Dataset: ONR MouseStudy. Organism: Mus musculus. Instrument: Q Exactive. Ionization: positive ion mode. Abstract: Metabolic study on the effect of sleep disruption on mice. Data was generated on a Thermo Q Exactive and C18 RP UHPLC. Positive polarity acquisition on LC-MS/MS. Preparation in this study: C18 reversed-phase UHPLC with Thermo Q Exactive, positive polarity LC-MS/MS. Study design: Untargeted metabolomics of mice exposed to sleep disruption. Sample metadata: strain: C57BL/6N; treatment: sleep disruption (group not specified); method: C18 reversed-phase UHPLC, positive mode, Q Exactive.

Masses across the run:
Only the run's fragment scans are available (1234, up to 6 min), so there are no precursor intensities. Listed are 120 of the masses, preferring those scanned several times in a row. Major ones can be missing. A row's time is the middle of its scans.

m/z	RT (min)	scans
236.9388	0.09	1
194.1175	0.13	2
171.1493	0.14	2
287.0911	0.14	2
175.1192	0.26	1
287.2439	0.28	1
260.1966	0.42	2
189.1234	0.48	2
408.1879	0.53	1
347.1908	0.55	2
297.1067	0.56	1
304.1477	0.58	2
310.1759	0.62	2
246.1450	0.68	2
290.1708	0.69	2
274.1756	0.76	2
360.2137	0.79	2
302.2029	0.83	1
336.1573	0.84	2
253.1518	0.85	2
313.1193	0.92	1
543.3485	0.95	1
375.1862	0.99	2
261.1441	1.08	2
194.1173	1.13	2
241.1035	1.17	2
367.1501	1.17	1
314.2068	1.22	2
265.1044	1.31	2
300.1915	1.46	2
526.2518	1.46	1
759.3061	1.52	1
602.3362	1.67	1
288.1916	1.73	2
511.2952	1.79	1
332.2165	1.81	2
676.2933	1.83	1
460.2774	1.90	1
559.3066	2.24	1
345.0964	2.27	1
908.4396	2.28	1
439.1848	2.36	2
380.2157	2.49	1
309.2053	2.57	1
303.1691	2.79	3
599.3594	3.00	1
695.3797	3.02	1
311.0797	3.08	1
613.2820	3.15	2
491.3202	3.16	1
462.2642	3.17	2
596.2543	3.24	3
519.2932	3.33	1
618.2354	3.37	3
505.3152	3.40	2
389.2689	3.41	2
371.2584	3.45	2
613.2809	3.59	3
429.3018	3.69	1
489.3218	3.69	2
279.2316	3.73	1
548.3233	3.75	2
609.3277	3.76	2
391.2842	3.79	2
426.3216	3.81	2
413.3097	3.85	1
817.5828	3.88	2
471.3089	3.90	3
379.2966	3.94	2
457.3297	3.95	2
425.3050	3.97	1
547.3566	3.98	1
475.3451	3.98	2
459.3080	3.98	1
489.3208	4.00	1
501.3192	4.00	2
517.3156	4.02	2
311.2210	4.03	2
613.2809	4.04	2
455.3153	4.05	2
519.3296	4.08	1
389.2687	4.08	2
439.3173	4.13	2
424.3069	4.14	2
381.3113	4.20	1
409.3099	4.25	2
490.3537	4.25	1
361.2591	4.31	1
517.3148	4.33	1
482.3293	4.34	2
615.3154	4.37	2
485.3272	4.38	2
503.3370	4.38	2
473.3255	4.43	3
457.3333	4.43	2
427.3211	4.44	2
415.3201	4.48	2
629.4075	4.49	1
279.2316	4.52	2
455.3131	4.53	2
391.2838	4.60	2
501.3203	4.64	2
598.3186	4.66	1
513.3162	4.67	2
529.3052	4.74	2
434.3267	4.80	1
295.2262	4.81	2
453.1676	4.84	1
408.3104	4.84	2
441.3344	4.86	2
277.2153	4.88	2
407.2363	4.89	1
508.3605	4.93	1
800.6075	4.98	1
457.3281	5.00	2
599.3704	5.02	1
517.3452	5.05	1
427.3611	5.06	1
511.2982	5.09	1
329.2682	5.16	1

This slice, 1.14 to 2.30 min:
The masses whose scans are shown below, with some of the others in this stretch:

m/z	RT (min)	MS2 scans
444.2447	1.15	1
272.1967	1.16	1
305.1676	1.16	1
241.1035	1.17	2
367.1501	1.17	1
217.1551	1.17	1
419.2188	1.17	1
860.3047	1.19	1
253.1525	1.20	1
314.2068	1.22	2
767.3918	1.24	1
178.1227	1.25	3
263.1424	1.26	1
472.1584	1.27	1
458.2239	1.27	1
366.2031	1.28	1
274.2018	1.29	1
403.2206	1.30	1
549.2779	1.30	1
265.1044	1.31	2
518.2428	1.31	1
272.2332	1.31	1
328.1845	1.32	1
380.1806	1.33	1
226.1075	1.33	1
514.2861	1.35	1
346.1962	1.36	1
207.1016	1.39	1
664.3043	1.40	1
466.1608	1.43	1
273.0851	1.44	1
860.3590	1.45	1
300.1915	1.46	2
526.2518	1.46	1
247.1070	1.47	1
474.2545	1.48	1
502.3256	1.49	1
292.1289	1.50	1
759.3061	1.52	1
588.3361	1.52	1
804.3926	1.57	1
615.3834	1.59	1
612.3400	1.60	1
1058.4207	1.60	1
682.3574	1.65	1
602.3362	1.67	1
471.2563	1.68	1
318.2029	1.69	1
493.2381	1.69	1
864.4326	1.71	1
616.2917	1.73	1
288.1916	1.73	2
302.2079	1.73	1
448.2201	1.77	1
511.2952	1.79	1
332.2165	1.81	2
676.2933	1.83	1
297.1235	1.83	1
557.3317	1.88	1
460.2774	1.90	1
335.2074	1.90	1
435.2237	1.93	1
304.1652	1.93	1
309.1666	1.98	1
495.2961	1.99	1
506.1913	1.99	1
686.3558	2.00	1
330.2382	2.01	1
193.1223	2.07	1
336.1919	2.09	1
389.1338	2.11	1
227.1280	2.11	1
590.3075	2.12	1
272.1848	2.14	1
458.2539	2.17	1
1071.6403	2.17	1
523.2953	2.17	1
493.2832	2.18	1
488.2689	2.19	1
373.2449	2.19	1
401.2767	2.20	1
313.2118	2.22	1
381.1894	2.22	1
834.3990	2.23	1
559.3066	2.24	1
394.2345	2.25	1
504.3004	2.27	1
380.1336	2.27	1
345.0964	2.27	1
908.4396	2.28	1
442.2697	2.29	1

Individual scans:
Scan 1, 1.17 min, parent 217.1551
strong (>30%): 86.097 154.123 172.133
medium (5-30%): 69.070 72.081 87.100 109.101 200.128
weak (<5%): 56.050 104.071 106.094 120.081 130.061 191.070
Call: Likely formula C10H20N2O3 ([M+H]+, ion C10H21N2O3+). Confidence 0.97. Class: Carboxylic acids and derivatives.
Peak assignments:
  69.070: C5H9+ loss of C5H12N2O3
  72.081: C4H10N+ loss of C6H11NO3
  86.097: C5H12N+ loss of C5H9NO3
  104.071: C4H10NO2+ loss of C6H11NO
  109.101: C8H13+ loss of C2H8N2O3
  120.081: C8H10N+
  154.123: C9H16NO+ loss of CH5NO2
  172.133: C9H18NO2+ loss of CH3NO
  200.128: C10H18NO3+ loss of NH3

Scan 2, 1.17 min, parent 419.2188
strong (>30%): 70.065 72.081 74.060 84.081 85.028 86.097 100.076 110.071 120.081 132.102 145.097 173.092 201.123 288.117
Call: Small ions: 145.097 C6H13N2O2+, 120.081 C8H10N+, 110.071 C5H8N3+, 100.076 C5H10NO+, 86.097 C5H12N+, 85.028 C4H5O2+, 84.081 C5H10N+, 74.060 C3H8NO+, 72.081 C4H10N+, 70.065 C4H8N+. Possible markers: 120.081 (phenylalanine immonium), 110.071 (histidine immonium), 86.097 (leucine or isoleucine immonium). No confident formula. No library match.

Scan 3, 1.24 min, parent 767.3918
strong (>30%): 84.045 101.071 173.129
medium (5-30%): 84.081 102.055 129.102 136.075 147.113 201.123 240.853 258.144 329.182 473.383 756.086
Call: Small ions: 147.113 C6H15N2O2+, 102.055 C4H8NO2+, 101.071 C4H9N2O+, 84.081 C5H10N+, 84.045 C4H6NO+. Possible markers: 84.045 (glutamate or glutamine fragment). No confident formula. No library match.

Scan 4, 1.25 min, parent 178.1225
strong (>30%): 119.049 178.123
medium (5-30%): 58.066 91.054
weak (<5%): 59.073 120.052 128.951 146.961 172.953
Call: Composition C11H16NO+; not identified further. Confidence 1.00. Class: Benzene and substituted derivatives.
Peak assignments:
  58.066: C3H8N+ loss of C8H8O
  91.054: C7H7+ loss of C4H9NO
  119.049: C8H7O+ loss of C3H9N
  178.123: C11H16NO+ precursor
Ranked candidates for C11H16NO [M]+:
  (3-formylphenyl)methyl-trimethylazanium, C[N+](C)(C)Cc1cccc(C=O)c1, p=18%
  (2-formylphenyl)methyl-trimethylazanium, C[N+](C)(C)Cc1ccccc1C=O, p=18%
  trimethyl(phenacyl)azanium, C[N+](C)(C)CC(=O)c1ccccc1, p=16%
  (4-formylphenyl)methyl-trimethylazanium, C[N+](C)(C)Cc1ccc(C=O)cc1, p=4%
  something else, p=44%

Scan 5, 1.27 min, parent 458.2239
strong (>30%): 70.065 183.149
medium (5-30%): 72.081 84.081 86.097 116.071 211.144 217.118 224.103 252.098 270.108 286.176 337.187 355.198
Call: Likely formula C19H31N5O8 ([M+H]+, ion C19H32N5O8+). Confidence 0.98. Class: Polypeptides.
Peak assignments:
  70.065: C4H8N+
  72.081: C4H10N+
  84.081: C5H10N+
  86.097: C5H12N+
  116.071: C5H10NO2+
  183.149: C10H19N2O+
  211.144: C11H19N2O2+
  217.118: C9H17N2O4+
  224.103: C10H14N3O3+
  252.098: C11H14N3O4+
  270.108: C11H16N3O5+ loss of C8H16N2O3
  286.176: C13H24N3O4+ loss of C6H8N2O4
  355.198: C16H27N4O5+ loss of C3H5NO3

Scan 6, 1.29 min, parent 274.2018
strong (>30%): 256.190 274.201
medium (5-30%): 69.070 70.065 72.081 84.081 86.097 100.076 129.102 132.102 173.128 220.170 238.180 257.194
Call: Likely formula C14H27NO4 ([M+H]+, ion C14H28NO4+). Confidence 0.72.
Peak assignments:
  69.070: C5H9+
  70.065: C4H8N+
  72.081: C4H10N+
  84.081: C5H10N+ loss of C9H18O4
  86.097: C5H12N+ loss of C9H16O4
  100.076: C5H10NO+ loss of C9H18O3
  132.102: C6H14NO2+ loss of C8H14O2
  220.170: C14H22NO+ loss of 3 H2O
  238.180: C14H24NO2+ loss of 2 H2O
  256.190: C14H26NO3+ loss of H2O
  274.201: C14H28NO4+ precursor

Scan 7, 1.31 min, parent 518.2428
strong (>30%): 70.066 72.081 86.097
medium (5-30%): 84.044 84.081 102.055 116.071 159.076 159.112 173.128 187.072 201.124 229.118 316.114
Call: Tentative composition C21H36N5O10+. This scan alone may not settle the call. Confidence 0.71.
Peak assignments:
  70.066: C4H8N+
  72.081: C4H10N+
  84.044: C4H6NO+
  84.081: C5H10N+
  86.097: C5H12N+
  102.055: C4H8NO2+
  116.071: C5H10NO2+
  159.076: C6H11N2O3+
  159.112: C7H15N2O2+
  173.128: C8H17N2O2+
  187.072: C7H11N2O4+
  201.124: C9H17N2O3+
  229.118: C10H17N2O4+
  316.114: C12H18N3O7+

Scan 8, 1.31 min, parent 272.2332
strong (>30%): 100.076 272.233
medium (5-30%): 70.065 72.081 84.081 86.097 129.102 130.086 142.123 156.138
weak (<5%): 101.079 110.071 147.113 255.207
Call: Likely formula C14H29N3O2 ([M+H]+, ion C14H30N3O2+). Confidence 0.91.
Peak assignments:
  70.065: C4H8N+
  72.081: C4H10N+
  84.081: C5H10N+ loss of C9H20N2O2
  86.097: C5H12N+ loss of C9H18N2O2
  100.076: C5H10NO+ loss of C9H20N2O
  129.102: C6H13N2O+ loss of C8H17NO
  130.086: C6H12NO2+ loss of C8H18N2
  142.123: C8H16NO+ loss of C6H14N2O
  147.113: C6H15N2O2+ loss of C8H15N
  156.138: C9H18NO+ loss of C5H12N2O
  255.207: C14H27N2O2+ loss of NH3
  272.233: C14H30N3O2+ precursor

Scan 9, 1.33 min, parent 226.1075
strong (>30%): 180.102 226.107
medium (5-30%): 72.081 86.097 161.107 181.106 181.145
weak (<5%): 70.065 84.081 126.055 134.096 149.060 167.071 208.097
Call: Likely formula C11H15NO4 ([M+H]+, ion C11H16NO4+). Confidence 0.95.
Peak assignments:
  70.065: C4H8N+ loss of C7H8O4
  72.081: C4H10N+ loss of C7H6O4
  84.081: C5H10N+ loss of C6H6O4
  86.097: C5H12N+ loss of C6H4O4
  126.055: C6H8NO2+ loss of C5H8O2
  134.096: C9H12N+ loss of C2H4O4
  149.060: C9H9O2+ loss of C2H7NO2
  167.071: C9H11O3+ loss of C2H5NO
  180.102: C10H14NO2+ loss of CH2O2
  208.097: C11H14NO3+ loss of H2O
  226.107: C11H16NO4+ precursor

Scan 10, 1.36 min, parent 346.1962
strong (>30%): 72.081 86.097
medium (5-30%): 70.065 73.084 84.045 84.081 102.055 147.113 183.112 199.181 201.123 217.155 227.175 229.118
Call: Likely formula C15H27N3O6 ([M+H]+, ion C15H28N3O6+). Confidence 0.99.
Peak assignments:
  70.065: C4H8N+
  72.081: C4H10N+
  84.045: C4H6NO+
  84.081: C5H10N+
  86.097: C5H12N+
  102.055: C4H8NO2+
  147.113: C6H15N2O2+ loss of C9H13NO4
  183.112: C9H15N2O2+ loss of C6H13NO4
  199.181: C11H23N2O+ loss of C4H5NO5
  201.123: C9H17N2O3+ loss of C6H11NO3
  217.155: C10H21N2O3+ loss of C5H7NO3
  227.175: C12H23N2O2+ loss of C3H5NO4
  229.118: C10H17N2O4+ loss of C5H11NO2

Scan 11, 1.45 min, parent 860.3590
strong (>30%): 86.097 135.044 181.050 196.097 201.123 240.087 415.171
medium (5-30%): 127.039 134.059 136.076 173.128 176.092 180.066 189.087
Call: Small ions: 86.097 C5H12N+. Possible markers: 86.097 (leucine or isoleucine immonium). No confident formula. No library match.

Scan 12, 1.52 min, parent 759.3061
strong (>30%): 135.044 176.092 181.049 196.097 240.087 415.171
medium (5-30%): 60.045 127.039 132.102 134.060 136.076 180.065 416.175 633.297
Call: Small ions: 136.076 C8H10NO+, 132.102 C6H14NO2+, 127.039 C6H7O3+, 60.045 C2H6NO+. Possible markers: 136.076 (tyrosine immonium). No confident formula. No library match.

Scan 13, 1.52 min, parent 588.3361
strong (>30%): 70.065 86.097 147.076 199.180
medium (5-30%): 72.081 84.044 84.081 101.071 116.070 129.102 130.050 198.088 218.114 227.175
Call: Likely formula C25H45N7O9 ([M+H]+, ion C25H46N7O9+). Confidence 0.89. Class: Polypeptides.
Peak assignments:
  70.065: C4H8N+
  72.081: C4H10N+
  84.044: C4H6NO+
  84.081: C5H10N+
  86.097: C5H12N+
  101.071: C4H9N2O+
  116.070: C5H10NO2+
  129.102: C6H13N2O+
  130.050: C5H8NO3+
  147.076: C5H11N2O3+
  198.088: C8H12N3O3+
  199.180: C11H23N2O+
  218.114: C8H16N3O4+
  227.175: C12H23N2O2+

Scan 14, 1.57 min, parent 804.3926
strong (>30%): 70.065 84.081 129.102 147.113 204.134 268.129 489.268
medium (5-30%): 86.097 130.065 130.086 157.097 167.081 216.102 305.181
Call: Tentative composition C41H54N7O10+. Confidence 0.55.
Peak assignments:
  70.065: C4H8N+
  84.081: C5H10N+
  86.097: C5H12N+
  129.102: C6H13N2O+
  130.065: C9H8N+
  130.086: C6H12NO2+
  147.113: C6H15N2O2+
  157.097: C7H13N2O2+
  167.081: C8H11N2O2+
  204.134: C8H18N3O3+
  216.102: C13H14NO2+
  305.181: C12H25N4O5+

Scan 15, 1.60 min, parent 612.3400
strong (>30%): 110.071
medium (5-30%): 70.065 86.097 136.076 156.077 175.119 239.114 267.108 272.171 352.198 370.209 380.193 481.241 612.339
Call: Small ions: 136.076 C8H10NO+, 86.097 C5H12N+, 70.065 C4H8N+. Possible markers: 86.097 (leucine or isoleucine immonium), 70.065 (proline immonium). No confident formula. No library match.

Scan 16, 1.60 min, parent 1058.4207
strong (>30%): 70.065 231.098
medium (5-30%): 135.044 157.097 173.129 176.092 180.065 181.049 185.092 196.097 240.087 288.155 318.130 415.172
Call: Small ions: 70.065 C4H8N+. Possible markers: 70.065 (proline immonium). No confident formula. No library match.

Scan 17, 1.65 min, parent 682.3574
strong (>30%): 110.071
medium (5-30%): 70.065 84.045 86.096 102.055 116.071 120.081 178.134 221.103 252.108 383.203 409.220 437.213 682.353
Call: Small ions: 120.081 C8H10N+, 116.071 C5H10NO2+, 102.055 C4H8NO2+, 86.096 C5H12N+, 84.045 C4H6NO+, 70.065 C4H8N+. Possible markers: 86.096 (leucine or isoleucine immonium), 70.065 (proline immonium). No confident formula. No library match.

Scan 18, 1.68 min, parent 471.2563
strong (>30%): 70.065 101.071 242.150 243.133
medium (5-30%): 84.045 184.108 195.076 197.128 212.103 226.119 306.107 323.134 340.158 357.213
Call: Likely formula C20H34N6O7 ([M+H]+, ion C20H35N6O7+). Confidence 1.00.
Peak assignments:
  70.065: C4H8N+
  84.045: C4H6NO+
  101.071: C4H9N2O+
  184.108: C8H14N3O2+
  195.076: C9H11N2O3+
  197.128: C10H17N2O2+
  212.103: C9H14N3O3+
  226.119: C10H16N3O3+
  242.150: C11H20N3O3+
  243.133: C11H19N2O4+
  323.134: C14H19N4O5+ loss of C6H16N2O2
  357.213: C16H29N4O5+ loss of C4H6N2O2
Ranked candidates for C20H34N6O7 [M+H]+:
  CC(C)CC(NC(=O)C(CCC(N)=O)NC(=O)C1CCCN1C(=O)C(N)CC(N)=O)C(=O)O (in silico), p=9%
  CCC(C)C(NC(=O)C(CCC(N)=O)NC(=O)C1CCCN1C(=O)C(N)CC(N)=O)C(=O)O (in silico), p=4%
  something else, p=87%

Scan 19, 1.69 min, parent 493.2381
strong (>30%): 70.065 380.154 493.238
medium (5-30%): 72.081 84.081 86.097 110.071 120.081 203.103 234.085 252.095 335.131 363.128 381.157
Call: Appears at about the same time as scan 18, and together they fit one molecule, C20H34N6O7, as [M+H]+ there and [M+Na]+ here. The ion is then C20H34N6NaO7+.
Peak assignments:
  70.065: C4H8N+
  72.081: C4H10N+
  84.081: C5H10N+
  86.097: C5H12N+
  110.071: C5H8N3+
  120.081: C8H10N+
  234.085: C9H13N3NaO3+
  252.095: C9H15N3NaO4+
  363.128: C14H20N4NaO6+ loss of C6H14N2O
  380.154: C14H23N5NaO6+ loss of C6H11NO
  493.238: C20H34N6NaO7+ precursor
Ranked candidates for C20H34N6O7 [M+Na]+:
  CCC(C)C(NC(=O)C(CCC(N)=O)NC(=O)C1CCCN1C(=O)C(N)CC(N)=O)C(=O)O (in silico), p=10%
  something else, p=90%

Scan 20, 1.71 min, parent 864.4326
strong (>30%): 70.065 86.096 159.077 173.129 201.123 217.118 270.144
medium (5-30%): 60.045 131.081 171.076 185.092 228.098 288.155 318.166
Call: Tentative composition C40H62N7O14+. This ion alone may not settle the call. Confidence 0.64.
Peak assignments:
  60.045: C2H6NO+
  70.065: C4H8N+
  86.096: C5H12N+
  131.081: C5H11N2O2+
  159.077: C6H11N2O3+
  171.076: C7H11N2O3+
  173.129: C8H17N2O2+
  185.092: C8H13N2O3+
  201.123: C9H17N2O3+
  270.144: C12H20N3O4+

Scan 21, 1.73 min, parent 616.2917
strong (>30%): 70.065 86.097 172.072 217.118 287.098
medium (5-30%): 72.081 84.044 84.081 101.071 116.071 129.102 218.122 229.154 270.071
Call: Likely formula C25H41N7O11 ([M+H]+, ion C25H42N7O11+). Confidence 0.95.
Peak assignments:
  70.065: C4H8N+
  72.081: C4H10N+
  84.044: C4H6NO+
  84.081: C5H10N+
  86.097: C5H12N+
  101.071: C4H9N2O+
  116.071: C5H10NO2+
  129.102: C6H13N2O+
  172.072: C6H10N3O3+
  217.118: C9H17N2O4+
  229.154: C11H21N2O3+
  270.071: C10H12N3O6+

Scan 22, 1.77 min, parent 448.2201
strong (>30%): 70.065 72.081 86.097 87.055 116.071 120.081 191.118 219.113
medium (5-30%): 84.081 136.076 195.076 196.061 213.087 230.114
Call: Likely formula C21H29N5O6 ([M+H]+, ion C21H30N5O6+). Confidence 0.98. Class: Polypeptides.
Peak assignments:
  70.065: C4H8N+
  72.081: C4H10N+
  84.081: C5H10N+
  86.097: C5H12N+
  87.055: C3H7N2O+
  116.071: C5H10NO2+
  120.081: C8H10N+
  136.076: C8H10NO+
  191.118: C11H15N2O+
  195.076: C9H11N2O3+
  213.087: C9H13N2O4+
  219.113: C12H15N2O2+
  230.114: C9H16N3O4+
Ranked candidates for C21H29N5O6 [M+H]+:
  CC(N)C(=O)NC(Cc1ccccc1)C(=O)NC(CC(N)=O)C(=O)N1CCCC1C(=O)O (in silico), p=21%
  something else, p=79%

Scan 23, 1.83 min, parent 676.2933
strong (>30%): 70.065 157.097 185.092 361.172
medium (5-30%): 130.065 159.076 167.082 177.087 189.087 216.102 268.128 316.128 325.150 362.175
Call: Likely formula C30H41N7O11 ([M+H]+, ion C30H42N7O11+). Confidence 0.92. Class: Polypeptides.
Peak assignments:
  70.065: C4H8N+
  130.065: C9H8N+
  157.097: C7H13N2O2+
  159.076: C6H11N2O3+
  167.082: C8H11N2O2+
  177.087: C6H13N2O4+
  185.092: C8H13N2O3+
  189.087: C7H13N2O4+
  216.102: C13H14NO2+
  268.128: C12H18N3O4+
  316.128: C16H18N3O4+

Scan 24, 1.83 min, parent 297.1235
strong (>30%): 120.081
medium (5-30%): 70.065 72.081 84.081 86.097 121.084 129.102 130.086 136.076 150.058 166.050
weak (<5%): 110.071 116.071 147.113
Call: Small ions: 136.076 C8H10NO+, 130.086 C6H12NO2+, 120.081 C8H10N+, 86.097 C5H12N+, 84.081 C5H10N+, 72.081 C4H10N+, 70.065 C4H8N+. Possible markers: 120.081 (phenylalanine immonium), 86.097 (leucine or isoleucine immonium), 84.081 (lysine or pipecolate immonium). Formula candidates: C17H17N2O3+ 0.49. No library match.

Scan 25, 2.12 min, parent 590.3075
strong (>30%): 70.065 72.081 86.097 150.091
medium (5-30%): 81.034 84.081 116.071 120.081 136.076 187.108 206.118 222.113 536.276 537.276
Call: Mass differences fit 3 H2O to 536.276. Small ions: 150.091 C9H12NO+, 136.076 C8H10NO+, 120.081 C8H10N+, 116.071 C5H10NO2+, 86.097 C5H12N+, 84.081 C5H10N+, 81.034 C5H5O+, 72.081 C4H10N+, 70.065 C4H8N+. Possible markers: 136.076 (tyrosine immonium), 120.081 (phenylalanine immonium), 86.097 (leucine or isoleucine immonium). Formula candidates: C30H44N3O9+ 0.10. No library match.

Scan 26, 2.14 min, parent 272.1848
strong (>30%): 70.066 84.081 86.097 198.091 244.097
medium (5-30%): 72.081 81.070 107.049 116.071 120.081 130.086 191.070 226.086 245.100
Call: Tentative composition C14H26NO4+. Confidence 0.53.
Peak assignments:
  70.066: C4H8N+
  72.081: C4H10N+
  81.070: C6H9+ loss of C8H17NO4
  84.081: C5H10N+ loss of C9H16O4
  86.097: C5H12N+ loss of C9H14O4
  107.049: C7H7O+
  116.071: C5H10NO2+ loss of C9H16O2
  120.081: C8H10N+
  130.086: C6H12NO2+ loss of C8H14O2

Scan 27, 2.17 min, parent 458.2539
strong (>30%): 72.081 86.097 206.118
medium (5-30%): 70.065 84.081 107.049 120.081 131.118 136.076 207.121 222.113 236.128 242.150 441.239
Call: Small ions: 136.076 C8H10NO+, 131.118 C6H15N2O+, 120.081 C8H10N+, 107.049 C7H7O+, 86.097 C5H12N+, 84.081 C5H10N+, 72.081 C4H10N+, 70.065 C4H8N+. Possible markers: 136.076 (tyrosine immonium), 86.097 (leucine or isoleucine immonium), 70.065 (proline immonium). No confident formula. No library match.

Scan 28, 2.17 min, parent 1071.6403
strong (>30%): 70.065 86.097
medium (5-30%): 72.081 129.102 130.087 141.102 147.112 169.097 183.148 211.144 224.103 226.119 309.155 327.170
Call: Tentative composition C48H87N12O15+. Confidence 0.62.
Peak assignments:
  70.065: C4H8N+
  72.081: C4H10N+
  86.097: C5H12N+
  129.102: C6H13N2O+
  130.087: C6H12NO2+
  141.102: C7H13N2O+
  147.112: C6H15N2O2+
  169.097: C8H13N2O2+
  183.148: C10H19N2O+
  211.144: C11H19N2O2+
  224.103: C10H14N3O3+
  226.119: C10H16N3O3+
  327.170: C19H23N2O3+
Ranked candidates for C48H86N12O15 [M+H]+:
  Sodefrin acetate, CCC(C)C(NC(=O)C(N)CO)C(=O)N1CCCC1C(=O)NC(CO)C(=O)NC(CCCCN)C(=O)NC(CC(=O)O)C(=O)NC(C)C(=O)NC(CC(C)C)C(=O)NC(CC(C)C)C(=O)NC(CCCCN)C(=O)O, p=22%
  something else, p=78%

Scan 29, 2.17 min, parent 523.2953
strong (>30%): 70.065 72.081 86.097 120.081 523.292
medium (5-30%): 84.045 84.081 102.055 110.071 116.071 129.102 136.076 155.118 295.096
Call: Small ions: 120.081 C8H10N+, 116.071 C5H10NO2+, 110.071 C5H8N3+, 102.055 C4H8NO2+, 86.097 C5H12N+, 84.081 C5H10N+, 84.045 C4H6NO+, 72.081 C4H10N+, 70.065 C4H8N+. Possible markers: 120.081 (phenylalanine immonium), 86.097 (leucine or isoleucine immonium), 84.081 (lysine or pipecolate immonium). No confident formula. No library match.

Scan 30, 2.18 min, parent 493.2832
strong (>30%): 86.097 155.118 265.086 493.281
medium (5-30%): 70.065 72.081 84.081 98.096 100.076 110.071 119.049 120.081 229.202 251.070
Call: Tentative composition C28H37N4O4+. Confidence 0.50.
Peak assignments:
  70.065: C4H8N+
  72.081: C4H10N+
  84.081: C5H10N+
  86.097: C5H12N+
  98.096: C6H12N+
  100.076: C5H10NO+
  110.071: C5H8N3+
  119.049: C8H7O+
  120.081: C8H10N+
  155.118: C8H15N2O+
  229.202: C11H25N4O+
  251.070: C16H11O3+
  265.086: C17H13O3+
  493.281: C28H37N4O4+ precursor
Ranked candidates for C28H36N4O4 [M+H]+:
  O=C1C2c3cc(ccc3OC2c2ccc(O)cc2)C2CC(O)=NCCCN1CCCCNCCCN2, p=21%
  something else, p=79%

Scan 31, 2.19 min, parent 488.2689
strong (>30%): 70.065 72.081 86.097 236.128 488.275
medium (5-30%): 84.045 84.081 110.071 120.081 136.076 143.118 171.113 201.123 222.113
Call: Tentative composition C21H38N5O8+. This scan alone may not settle the call. Confidence 0.51.
Peak assignments:
  70.065: C4H8N+
  72.081: C4H10N+
  84.045: C4H6NO+
  84.081: C5H10N+
  86.097: C5H12N+
  110.071: C5H8N3+
  120.081: C8H10N+
  136.076: C8H10NO+
  143.118: C7H15N2O+
  171.113: C8H15N2O2+
  201.123: C9H17N2O3+
  222.113: C12H16NO3+
  236.128: C13H18NO3+
  488.275: C21H38N5O8+ precursor

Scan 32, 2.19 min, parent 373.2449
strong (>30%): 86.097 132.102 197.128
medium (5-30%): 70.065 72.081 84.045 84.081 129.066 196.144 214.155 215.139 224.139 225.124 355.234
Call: [M+H]+ of C17H32N4O5; a weak lead is Gln-Leu-Ile, CCC(C)C(NC(=O)C(CC(C)C)NC(=O)C(N)CCC(N)=O)C(=O)O or something close to it. Confidence 0.51.
Peak assignments:
  70.065: C4H8N+
  72.081: C4H10N+
  84.045: C4H6NO+
  84.081: C5H10N+
  86.097: C5H12N+
  129.066: C5H9N2O2+
  132.102: C6H14NO2+
  196.144: C10H18N3O+ loss of C7H15NO4
  197.128: C10H17N2O2+ loss of C7H16N2O3
  214.155: C10H20N3O2+ loss of C7H13NO3
  215.139: C10H19N2O3+ loss of C7H14N2O2
  224.139: C11H18N3O2+ loss of C6H15NO3
  225.124: C11H17N2O3+ loss of C6H16N2O2
  355.234: C17H31N4O4+ loss of H2O

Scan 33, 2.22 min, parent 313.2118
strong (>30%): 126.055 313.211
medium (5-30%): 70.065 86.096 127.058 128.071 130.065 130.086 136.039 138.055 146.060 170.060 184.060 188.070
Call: Tentative composition C16H29N2O4+. This ion alone may not settle the call. Confidence 0.69.
Peak assignments:
  70.065: C4H8N+
  86.096: C5H12N+
  126.055: C6H8NO2+ loss of C10H21NO2
  128.071: C6H10NO2+ loss of C10H19NO2
  130.065: C9H8N+
  130.086: C6H12NO2+ loss of C10H17NO2
  136.039: C7H6NO2+
  138.055: C7H8NO2+ loss of C9H21NO2
  146.060: C9H8NO+
  170.060: C11H8NO+
  184.060: C8H10NO4+ loss of C8H19N
  313.211: C16H29N2O4+ precursor

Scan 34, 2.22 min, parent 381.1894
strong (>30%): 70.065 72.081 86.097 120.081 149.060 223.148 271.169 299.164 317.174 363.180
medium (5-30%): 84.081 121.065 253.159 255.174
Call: Mass differences fit H2O to 363.180, CH2O2 + H2O to 317.174. Small ions: 121.065 C8H9O+, 120.081 C8H10N+, 86.097 C5H12N+, 84.081 C5H10N+, 72.081 C4H10N+, 70.065 C4H8N+. Possible markers: 120.081 (phenylalanine immonium), 86.097 (leucine or isoleucine immonium), 84.081 (lysine or pipecolate immonium). No confident formula. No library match.

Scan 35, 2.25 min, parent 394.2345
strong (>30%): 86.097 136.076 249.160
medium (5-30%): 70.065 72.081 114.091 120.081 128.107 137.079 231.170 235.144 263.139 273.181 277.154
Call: Likely formula C20H31N3O5 ([M+H]+, ion C20H32N3O5+). Confidence 0.98.
Peak assignments:
  70.065: C4H8N+
  72.081: C4H10N+
  86.097: C5H12N+
  114.091: C6H12NO+
  120.081: C8H10N+
  128.107: C7H14NO+
  136.076: C8H10NO+
  231.170: C11H23N2O3+ loss of C9H9NO2
  235.144: C13H19N2O2+ loss of C7H13NO3
  249.160: C14H21N2O2+ loss of C6H11NO3
  263.139: C14H19N2O3+ loss of C6H13NO2
  273.181: C13H25N2O4+ loss of C7H7NO
  277.154: C15H21N2O3+ loss of C5H11NO2
Ranked candidates for C20H31N3O5 [M+H]+:
  Tyr-Val-Leu, CC(C)CC(NC(=O)C(NC(=O)C(N)Cc1ccc(O)cc1)C(C)C)C(=O)O, p=7%
  Val-Tyr-Ile, CCC(C)C(NC(=O)C(Cc1ccc(O)cc1)NC(=O)C(N)C(C)C)C(=O)O, p=3%
  something else, p=90%

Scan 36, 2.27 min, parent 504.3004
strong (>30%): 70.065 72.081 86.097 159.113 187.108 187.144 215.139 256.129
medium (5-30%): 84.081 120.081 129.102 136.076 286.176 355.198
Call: Tentative composition C21H46NO12+. The call may need more than this one scan.

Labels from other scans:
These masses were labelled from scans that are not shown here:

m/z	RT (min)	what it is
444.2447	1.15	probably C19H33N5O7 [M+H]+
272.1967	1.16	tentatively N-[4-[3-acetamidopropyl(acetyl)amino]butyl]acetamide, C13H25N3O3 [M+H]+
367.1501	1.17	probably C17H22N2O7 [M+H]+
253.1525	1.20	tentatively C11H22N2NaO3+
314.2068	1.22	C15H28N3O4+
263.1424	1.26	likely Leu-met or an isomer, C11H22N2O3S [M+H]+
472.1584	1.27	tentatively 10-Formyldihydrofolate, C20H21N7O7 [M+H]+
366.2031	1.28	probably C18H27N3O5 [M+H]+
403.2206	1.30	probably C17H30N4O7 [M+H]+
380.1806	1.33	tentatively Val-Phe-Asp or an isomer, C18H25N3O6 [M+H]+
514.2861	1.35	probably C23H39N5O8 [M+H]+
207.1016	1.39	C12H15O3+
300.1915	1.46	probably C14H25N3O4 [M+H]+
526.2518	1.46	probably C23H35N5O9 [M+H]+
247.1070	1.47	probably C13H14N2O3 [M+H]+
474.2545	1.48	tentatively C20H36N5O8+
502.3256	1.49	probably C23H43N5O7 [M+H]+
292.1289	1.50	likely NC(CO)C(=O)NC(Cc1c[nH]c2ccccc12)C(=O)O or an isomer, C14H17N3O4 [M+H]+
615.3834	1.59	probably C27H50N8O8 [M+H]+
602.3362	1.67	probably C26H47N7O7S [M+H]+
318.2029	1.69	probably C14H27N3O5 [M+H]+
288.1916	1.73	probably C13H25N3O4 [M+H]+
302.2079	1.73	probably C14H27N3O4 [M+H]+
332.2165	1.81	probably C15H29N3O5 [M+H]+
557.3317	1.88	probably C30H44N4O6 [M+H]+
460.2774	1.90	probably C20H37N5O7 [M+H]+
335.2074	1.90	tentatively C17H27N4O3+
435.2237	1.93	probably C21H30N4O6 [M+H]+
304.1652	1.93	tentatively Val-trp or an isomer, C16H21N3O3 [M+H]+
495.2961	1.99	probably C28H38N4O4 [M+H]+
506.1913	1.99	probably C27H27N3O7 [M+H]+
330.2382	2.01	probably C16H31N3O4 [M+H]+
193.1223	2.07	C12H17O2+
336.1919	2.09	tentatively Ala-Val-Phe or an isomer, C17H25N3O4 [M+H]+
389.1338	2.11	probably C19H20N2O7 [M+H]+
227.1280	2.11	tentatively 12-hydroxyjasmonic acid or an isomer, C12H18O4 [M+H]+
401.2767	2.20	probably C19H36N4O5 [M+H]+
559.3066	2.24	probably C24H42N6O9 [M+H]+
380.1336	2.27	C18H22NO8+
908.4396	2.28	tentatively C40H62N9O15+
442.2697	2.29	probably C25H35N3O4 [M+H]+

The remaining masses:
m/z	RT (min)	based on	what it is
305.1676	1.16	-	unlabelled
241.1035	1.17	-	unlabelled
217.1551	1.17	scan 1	probably C10H20N2O3 [M+H]+
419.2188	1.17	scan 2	unlabelled
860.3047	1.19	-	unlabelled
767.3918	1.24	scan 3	unlabelled
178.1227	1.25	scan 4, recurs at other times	C11H16NO+ (perhaps background, or a peak's tail)
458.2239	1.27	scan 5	probably C19H31N5O8 [M+H]+
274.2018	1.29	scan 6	probably C14H27NO4 [M+H]+
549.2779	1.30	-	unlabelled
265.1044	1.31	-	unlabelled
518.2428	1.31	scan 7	tentatively C21H36N5O10+
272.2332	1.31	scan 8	probably C14H29N3O2 [M+H]+
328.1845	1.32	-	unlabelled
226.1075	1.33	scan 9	probably C11H15NO4 [M+H]+
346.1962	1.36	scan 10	probably C15H27N3O6 [M+H]+
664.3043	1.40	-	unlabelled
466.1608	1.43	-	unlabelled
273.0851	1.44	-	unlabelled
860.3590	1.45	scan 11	unlabelled
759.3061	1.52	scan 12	unlabelled
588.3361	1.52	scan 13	probably C25H45N7O9 [M+H]+
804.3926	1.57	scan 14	tentatively C41H54N7O10+
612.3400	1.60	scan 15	unlabelled
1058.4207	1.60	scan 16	unlabelled
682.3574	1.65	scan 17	unlabelled
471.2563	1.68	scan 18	probably C20H34N6O7 [M+H]+
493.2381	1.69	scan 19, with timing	probably [M+Na]+ of the molecule that gives 471.2563 (C20H34N6O7)
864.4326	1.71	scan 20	tentatively C40H62N7O14+
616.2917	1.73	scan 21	probably C25H41N7O11 [M+H]+
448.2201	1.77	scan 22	probably C21H29N5O6 [M+H]+
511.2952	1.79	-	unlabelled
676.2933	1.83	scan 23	probably C30H41N7O11 [M+H]+
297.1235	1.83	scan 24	unlabelled
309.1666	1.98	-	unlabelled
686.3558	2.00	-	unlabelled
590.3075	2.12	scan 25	unlabelled
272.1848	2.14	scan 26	tentatively C14H26NO4+
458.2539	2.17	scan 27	unlabelled
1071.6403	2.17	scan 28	tentatively C48H87N12O15+
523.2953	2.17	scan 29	unlabelled
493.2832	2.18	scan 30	tentatively C28H37N4O4+
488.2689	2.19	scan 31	tentatively C21H38N5O8+
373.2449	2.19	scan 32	tentatively Gln-Leu-Ile or an isomer, C17H32N4O5 [M+H]+
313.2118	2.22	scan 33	tentatively C16H29N2O4+
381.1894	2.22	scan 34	unlabelled
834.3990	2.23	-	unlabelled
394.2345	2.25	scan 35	probably C20H31N3O5 [M+H]+
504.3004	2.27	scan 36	tentatively C21H46NO12+
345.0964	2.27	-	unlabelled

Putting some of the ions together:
- At 1.68 min, 2 masses probably come from one molecule, C20H34N6O7: 471.2563 [M+H]+ and 493.2381 [M+Na]+.